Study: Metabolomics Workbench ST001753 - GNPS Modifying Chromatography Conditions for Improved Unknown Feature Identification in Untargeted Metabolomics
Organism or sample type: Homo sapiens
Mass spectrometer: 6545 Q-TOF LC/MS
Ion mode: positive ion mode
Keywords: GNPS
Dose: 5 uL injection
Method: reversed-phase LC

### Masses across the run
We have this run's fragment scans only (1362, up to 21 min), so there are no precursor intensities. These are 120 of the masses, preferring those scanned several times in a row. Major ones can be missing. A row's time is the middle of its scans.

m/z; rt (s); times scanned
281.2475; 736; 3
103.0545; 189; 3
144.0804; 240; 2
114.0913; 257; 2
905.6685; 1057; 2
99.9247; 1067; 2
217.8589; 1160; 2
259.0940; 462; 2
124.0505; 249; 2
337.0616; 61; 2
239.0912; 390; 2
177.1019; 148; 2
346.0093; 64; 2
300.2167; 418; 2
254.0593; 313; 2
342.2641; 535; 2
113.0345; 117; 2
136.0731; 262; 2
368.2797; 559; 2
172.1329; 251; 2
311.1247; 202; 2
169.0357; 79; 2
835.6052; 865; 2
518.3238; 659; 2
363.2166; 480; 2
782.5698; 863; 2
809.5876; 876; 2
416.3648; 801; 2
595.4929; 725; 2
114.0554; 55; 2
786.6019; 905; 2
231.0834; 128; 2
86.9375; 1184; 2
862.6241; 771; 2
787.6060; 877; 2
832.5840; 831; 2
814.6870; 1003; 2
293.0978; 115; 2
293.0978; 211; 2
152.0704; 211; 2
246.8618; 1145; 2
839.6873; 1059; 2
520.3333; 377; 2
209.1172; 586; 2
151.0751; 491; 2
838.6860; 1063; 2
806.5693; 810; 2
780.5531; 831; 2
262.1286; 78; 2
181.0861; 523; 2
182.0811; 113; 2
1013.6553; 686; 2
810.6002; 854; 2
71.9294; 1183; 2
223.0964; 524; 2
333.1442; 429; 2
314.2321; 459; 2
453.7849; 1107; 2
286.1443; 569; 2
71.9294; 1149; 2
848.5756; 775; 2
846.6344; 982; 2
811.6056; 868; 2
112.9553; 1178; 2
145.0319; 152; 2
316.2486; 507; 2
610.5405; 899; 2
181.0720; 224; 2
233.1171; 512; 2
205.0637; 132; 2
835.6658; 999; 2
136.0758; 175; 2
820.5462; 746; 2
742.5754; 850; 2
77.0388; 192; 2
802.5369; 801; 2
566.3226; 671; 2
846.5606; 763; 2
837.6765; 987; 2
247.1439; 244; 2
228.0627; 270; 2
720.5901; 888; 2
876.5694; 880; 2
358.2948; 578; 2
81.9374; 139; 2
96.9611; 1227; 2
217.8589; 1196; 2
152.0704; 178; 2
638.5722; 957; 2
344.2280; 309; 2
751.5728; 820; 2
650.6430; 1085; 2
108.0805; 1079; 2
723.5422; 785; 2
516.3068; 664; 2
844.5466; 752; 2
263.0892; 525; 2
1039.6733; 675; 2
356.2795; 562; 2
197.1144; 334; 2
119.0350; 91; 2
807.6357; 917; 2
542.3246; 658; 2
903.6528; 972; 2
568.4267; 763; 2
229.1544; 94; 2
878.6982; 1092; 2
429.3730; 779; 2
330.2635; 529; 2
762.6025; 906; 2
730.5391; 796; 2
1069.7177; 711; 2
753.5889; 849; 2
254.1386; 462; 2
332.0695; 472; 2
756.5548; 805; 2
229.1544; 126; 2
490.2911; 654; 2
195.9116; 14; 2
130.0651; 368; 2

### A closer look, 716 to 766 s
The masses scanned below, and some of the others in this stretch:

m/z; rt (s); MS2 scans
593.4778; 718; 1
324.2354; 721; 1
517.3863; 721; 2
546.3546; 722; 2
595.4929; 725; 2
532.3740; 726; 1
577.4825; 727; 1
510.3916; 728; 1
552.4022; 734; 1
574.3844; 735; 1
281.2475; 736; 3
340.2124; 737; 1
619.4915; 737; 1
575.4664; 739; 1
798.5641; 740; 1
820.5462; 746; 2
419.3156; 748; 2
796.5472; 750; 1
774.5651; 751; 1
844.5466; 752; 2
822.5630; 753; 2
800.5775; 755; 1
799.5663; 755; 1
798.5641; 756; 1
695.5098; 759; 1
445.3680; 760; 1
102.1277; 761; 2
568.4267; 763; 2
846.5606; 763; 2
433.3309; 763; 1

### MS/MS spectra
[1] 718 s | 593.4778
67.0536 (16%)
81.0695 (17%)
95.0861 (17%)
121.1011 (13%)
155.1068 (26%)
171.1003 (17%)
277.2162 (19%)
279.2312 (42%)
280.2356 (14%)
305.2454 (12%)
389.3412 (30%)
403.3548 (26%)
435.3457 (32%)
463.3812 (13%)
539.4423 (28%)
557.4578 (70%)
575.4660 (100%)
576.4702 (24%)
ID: Composition C36H65O6+; not identified further. (p = 0.96)

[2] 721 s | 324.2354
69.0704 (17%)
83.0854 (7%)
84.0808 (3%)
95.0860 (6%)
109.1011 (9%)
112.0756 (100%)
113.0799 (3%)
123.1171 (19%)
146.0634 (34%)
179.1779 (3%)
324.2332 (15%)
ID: Ion formula probably C19H34NOS+. (p = 0.51)

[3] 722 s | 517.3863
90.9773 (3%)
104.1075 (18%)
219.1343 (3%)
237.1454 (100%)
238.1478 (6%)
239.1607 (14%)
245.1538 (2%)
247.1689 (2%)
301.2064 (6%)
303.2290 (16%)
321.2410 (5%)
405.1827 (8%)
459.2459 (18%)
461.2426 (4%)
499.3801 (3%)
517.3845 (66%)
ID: Ion formula probably C30H54NaO5+. Another ion of the same compound would help confirm this. (p = 0.79)

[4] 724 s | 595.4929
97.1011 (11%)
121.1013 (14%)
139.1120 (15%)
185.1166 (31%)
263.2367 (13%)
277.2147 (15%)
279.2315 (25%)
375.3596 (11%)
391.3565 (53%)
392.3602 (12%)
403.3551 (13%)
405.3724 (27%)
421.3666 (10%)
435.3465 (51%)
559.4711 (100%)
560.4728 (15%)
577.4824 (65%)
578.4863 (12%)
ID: Composition C36H67O6+; not identified further. (p = 0.91)

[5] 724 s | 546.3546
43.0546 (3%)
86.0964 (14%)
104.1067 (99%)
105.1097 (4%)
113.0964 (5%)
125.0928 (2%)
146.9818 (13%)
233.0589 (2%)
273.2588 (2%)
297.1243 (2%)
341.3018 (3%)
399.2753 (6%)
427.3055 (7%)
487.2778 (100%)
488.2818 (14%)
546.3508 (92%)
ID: Fragment formulas: 487.2778 C23H45NaO7P+, 146.9818 C2H5NaO4P+, 104.1067 C5H14NO+, 86.0964 C5H12N+. LPC 18:0, C26H54NO7P, [M+Na]+ (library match). Class: lysophosphatidylcholine.

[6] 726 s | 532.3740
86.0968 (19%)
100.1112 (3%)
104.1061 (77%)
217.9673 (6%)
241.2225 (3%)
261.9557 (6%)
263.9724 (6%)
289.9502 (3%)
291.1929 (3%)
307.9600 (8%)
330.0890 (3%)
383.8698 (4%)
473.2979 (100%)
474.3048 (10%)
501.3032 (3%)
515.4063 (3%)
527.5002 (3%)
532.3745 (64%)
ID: Small ions: 104.1061 C5H14NO+, 86.0968 C5H12N+. Formula: undetermined. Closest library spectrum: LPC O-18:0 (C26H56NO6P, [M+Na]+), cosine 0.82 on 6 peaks; too weak to name it.

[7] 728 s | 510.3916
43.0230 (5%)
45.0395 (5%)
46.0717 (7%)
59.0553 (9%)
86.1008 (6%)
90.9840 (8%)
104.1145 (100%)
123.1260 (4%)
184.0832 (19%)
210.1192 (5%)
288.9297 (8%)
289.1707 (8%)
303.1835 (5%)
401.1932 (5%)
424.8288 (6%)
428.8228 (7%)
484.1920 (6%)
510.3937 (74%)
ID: Ion formula probably C26H57NO6P+. Much of the strong signal is not assigned to this ion.

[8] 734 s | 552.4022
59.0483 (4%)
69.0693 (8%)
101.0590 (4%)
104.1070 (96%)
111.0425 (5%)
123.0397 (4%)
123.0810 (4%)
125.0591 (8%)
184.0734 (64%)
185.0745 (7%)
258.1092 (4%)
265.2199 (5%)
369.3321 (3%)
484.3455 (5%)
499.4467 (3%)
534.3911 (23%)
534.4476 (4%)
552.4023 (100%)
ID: Assigned ions: 184.0734 C5H15NO4P+, 104.1070 C5H14NO+. LPC 20:0, C28H58NO7P, [M+H]+; lysophosphatidylcholine by its class-specific fragments.

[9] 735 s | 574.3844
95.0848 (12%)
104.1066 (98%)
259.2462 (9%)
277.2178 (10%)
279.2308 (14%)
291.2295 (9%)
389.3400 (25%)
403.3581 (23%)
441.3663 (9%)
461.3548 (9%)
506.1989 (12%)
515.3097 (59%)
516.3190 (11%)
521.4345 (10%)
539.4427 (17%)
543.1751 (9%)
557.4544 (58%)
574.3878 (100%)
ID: Comes out with scan 8, and together they fit one molecule, C28H58NO7P, as [M+H]+ there and [M+Na]+ here. From this scan alone: Precursor loses C3H9N to 515.3097. Small ions: 104.1066 C5H14NO+, 95.0848 C7H11+. Formula: undetermined. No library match.

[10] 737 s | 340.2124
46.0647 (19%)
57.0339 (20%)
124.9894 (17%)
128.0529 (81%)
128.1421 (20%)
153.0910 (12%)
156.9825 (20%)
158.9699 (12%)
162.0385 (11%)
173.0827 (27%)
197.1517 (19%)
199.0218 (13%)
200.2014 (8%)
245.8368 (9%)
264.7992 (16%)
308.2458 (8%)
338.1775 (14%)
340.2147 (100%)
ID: Small ions: 57.0339 C3H5O+, 46.0647 C2H8N+. Formula: undetermined. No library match.

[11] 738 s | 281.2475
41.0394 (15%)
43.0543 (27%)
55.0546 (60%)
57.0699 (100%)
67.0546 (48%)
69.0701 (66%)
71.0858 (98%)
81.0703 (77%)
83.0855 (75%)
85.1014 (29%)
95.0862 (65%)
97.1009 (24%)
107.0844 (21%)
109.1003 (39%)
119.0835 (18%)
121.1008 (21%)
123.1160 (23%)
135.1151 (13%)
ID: Composition C18H33O2+; not identified further. (p = 1.00) Class: Fatty Acyls.

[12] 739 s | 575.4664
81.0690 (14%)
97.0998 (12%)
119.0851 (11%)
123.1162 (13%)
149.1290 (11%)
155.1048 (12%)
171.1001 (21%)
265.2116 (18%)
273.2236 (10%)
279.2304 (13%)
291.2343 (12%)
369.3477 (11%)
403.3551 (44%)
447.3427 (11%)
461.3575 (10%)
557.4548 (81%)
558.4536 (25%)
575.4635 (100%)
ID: Precursor loses H2O to 557.4548. Ion formula probably C36H63O5+. (p = 0.84)

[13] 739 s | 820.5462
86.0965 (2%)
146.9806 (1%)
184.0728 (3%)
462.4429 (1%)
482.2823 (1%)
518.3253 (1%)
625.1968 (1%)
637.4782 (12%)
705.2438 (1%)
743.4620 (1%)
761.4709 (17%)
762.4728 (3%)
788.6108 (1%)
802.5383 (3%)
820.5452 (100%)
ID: Ion C44H80NNaO9P+, likely [M+Na]+ of C44H80NO9P; structure open. (p = 0.92) Class: Glycerophospholipids.

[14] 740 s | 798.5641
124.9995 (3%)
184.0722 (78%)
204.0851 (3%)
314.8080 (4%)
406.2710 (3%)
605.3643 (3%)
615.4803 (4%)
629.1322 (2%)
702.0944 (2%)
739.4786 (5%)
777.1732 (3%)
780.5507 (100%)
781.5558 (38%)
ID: Assigned product ions: 780.5507 C44H79NO8P+, 184.0722 C5H15NO4P+. Lipid PC 36:4;O (C44H80NO9P, [M+H]+); chains and positions are not fixed. (p = 0.91)

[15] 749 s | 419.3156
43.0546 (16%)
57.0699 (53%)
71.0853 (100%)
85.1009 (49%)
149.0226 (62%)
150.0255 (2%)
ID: Assigned ions: 149.0226 C8H5O3+, 71.0853 C5H11+. Ion C26H43O4+, likely [M+H]+ of C26H42O4; structure open. (p = 0.98) Class: Benzene and substituted derivatives.

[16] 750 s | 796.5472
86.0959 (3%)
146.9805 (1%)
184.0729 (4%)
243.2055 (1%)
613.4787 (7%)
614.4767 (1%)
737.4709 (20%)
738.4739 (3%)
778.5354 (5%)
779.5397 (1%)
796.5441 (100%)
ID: Precursor loses H2O to 778.5354, C3H9N to 737.4709. Tentatively the lipid PC 36:5;O (C44H78NO9P, [M+H]+). Another ion of the same compound would help confirm this. (p = 0.59)

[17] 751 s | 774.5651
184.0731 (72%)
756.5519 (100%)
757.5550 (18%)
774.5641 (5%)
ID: Precursor loses H2O to 756.5519. Assigned product ions: 756.5519 C42H79NO8P+, 184.0731 C5H15NO4P+. Ion C42H81NO9P+, likely [M+H]+ of C42H80NO9P; structure open. (p = 0.79) Class: Glycerophospholipids.

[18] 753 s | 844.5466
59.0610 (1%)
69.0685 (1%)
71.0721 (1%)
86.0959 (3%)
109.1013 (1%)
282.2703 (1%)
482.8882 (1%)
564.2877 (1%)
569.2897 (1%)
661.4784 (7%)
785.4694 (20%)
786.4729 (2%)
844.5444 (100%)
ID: Assigned product ions: 785.4694 C43H71NaO9P+, 86.0959 C5H12N+. Lipid PC 38:6;O (C46H80NO9P, [M+Na]+); chains and positions are not fixed. (p = 0.93)

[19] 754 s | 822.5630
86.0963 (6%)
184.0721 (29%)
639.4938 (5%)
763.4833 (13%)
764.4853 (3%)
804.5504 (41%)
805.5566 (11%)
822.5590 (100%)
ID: Comes out with scan 18, and the two masses fit one molecule, C46H80NO9P, as [M+Na]+ there and [M+H]+ here. Precursor loses H2O to 804.5504. Likely the lipid PC 38:6;O (C46H80NO9P, [M+H]+). (p = 0.80)

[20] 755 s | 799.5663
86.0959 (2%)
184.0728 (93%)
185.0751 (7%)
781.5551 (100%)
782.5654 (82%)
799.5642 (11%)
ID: Precursor loses H2O to 781.5551. Composition C44H81NO9P+; not identified further. What was isolated is the M+1 isotope of that ion.

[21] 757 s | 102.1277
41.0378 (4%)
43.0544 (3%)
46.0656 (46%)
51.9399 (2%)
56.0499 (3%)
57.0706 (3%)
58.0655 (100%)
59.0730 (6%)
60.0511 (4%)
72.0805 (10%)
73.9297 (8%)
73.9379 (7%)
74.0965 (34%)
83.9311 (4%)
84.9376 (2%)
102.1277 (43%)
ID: Composition C6H16N+; not identified further. (p = 1.00) Class: Organonitrogen compounds. May be an in-source fragment.

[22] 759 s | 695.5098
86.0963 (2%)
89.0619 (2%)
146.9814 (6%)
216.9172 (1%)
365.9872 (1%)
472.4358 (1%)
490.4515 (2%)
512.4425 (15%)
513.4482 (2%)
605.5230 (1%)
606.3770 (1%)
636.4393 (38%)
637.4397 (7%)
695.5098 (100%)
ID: Composition C37H73N2NaO6P+; not identified further.

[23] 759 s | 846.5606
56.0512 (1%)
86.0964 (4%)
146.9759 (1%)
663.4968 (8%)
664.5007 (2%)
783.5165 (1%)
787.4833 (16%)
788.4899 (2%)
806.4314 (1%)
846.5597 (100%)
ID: Lipid PC 38:5;O (C46H82NO9P, [M+Na]+); chains and positions are not fixed. (p = 0.95)

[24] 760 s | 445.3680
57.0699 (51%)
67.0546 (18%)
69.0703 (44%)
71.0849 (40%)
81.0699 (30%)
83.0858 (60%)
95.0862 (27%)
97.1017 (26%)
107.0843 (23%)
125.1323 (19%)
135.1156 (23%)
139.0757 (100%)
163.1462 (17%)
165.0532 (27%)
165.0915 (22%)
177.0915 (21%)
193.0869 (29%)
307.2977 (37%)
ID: Composition C29H49O3+; not identified further. (p = 0.98)

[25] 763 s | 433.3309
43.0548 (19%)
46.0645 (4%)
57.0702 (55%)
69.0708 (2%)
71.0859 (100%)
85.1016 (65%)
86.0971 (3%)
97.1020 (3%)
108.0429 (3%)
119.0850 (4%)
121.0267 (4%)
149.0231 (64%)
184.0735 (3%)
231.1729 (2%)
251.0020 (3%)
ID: Ion C27H45O4+, likely [M+H]+ of C27H44O4; structure open. (p = 0.90). Class: Benzene and substituted derivatives.
Chance of each structure for C27H44O4 [M+H]+: CC(C)CCCCCCCOC(=O)c1ccccc1C(=O)OCCCCCCC(C)C: 14%; 2-O-decyl 1-O-nonyl benzene-1,2-dicarboxylate, CCCCCCCCCCOC(=O)c1ccccc1C(=O)OCCCCCCCCC: 9%; not listed: 77%

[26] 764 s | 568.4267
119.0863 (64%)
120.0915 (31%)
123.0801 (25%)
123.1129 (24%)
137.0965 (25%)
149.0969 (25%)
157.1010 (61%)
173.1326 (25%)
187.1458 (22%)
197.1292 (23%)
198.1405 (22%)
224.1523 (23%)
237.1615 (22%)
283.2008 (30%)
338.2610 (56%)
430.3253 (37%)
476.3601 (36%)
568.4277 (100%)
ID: Small ions: 173.1326 C13H17+, 157.1010 C12H13+, 137.0965 C9H13O+, 123.0801 C8H11O+. Formula: undetermined. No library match.

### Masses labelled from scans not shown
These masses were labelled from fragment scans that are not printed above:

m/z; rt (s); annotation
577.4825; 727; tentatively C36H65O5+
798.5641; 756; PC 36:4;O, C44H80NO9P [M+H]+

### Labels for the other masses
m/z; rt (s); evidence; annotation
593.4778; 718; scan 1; C36H65O6+
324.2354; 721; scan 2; tentatively C19H34NOS+
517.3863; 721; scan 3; tentatively C30H54NaO5+
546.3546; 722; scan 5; putatively LPC 18:0, C26H54NO7P [M+Na]+
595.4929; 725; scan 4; C36H67O6+
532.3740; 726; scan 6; unlabelled
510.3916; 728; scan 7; tentatively C26H57NO6P+ (the spectrum may be mixed)
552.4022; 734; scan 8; LPC 20:0, C28H58NO7P [M+H]+
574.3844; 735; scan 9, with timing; probably [M+Na]+ of the molecule that gives 552.4022 (LPC 20:0)
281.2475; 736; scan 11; C18H33O2+
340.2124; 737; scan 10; unlabelled
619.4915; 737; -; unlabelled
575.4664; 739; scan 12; tentatively C36H63O5+
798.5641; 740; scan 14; PC 36:4;O, C44H80NO9P [M+H]+
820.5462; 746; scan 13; probably C44H80NO9P [M+Na]+
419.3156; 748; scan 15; probably C26H42O4 [M+H]+
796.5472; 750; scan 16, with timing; tentatively PC 36:5;O, C44H78NO9P [M+H]+, though it may just be [M+Na]+ of the molecule that gives 774.5651 (C42H80NO9P)
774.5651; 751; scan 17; probably C42H80NO9P [M+H]+
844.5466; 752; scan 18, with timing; probably [M+Na]+ of the molecule that gives 822.5630 (likely PC 38:6;O)
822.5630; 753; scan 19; likely PC 38:6;O, C46H80NO9P [M+H]+
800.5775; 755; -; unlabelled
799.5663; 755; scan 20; perhaps an isotope peak of C44H81NO9P+
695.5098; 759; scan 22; probably C37H73N2NaO6P+
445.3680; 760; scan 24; C29H49O3+
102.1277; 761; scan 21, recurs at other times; C6H16N+ (perhaps background, or a peak's tail)
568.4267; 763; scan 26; unlabelled
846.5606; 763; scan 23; PC 38:5;O, C46H82NO9P [M+Na]+
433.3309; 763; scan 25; probably C27H44O4 [M+H]+

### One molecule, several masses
- At 734 s, 2 masses probably come from one molecule, LPC 20:0 (C28H58NO7P): 552.4022 [M+H]+ and 574.3844 [M+Na]+.
- At 753 s, 2 masses probably come from one molecule, likely PC 38:6;O (C46H80NO9P): 822.5630 [M+H]+ and 844.5466 [M+Na]+.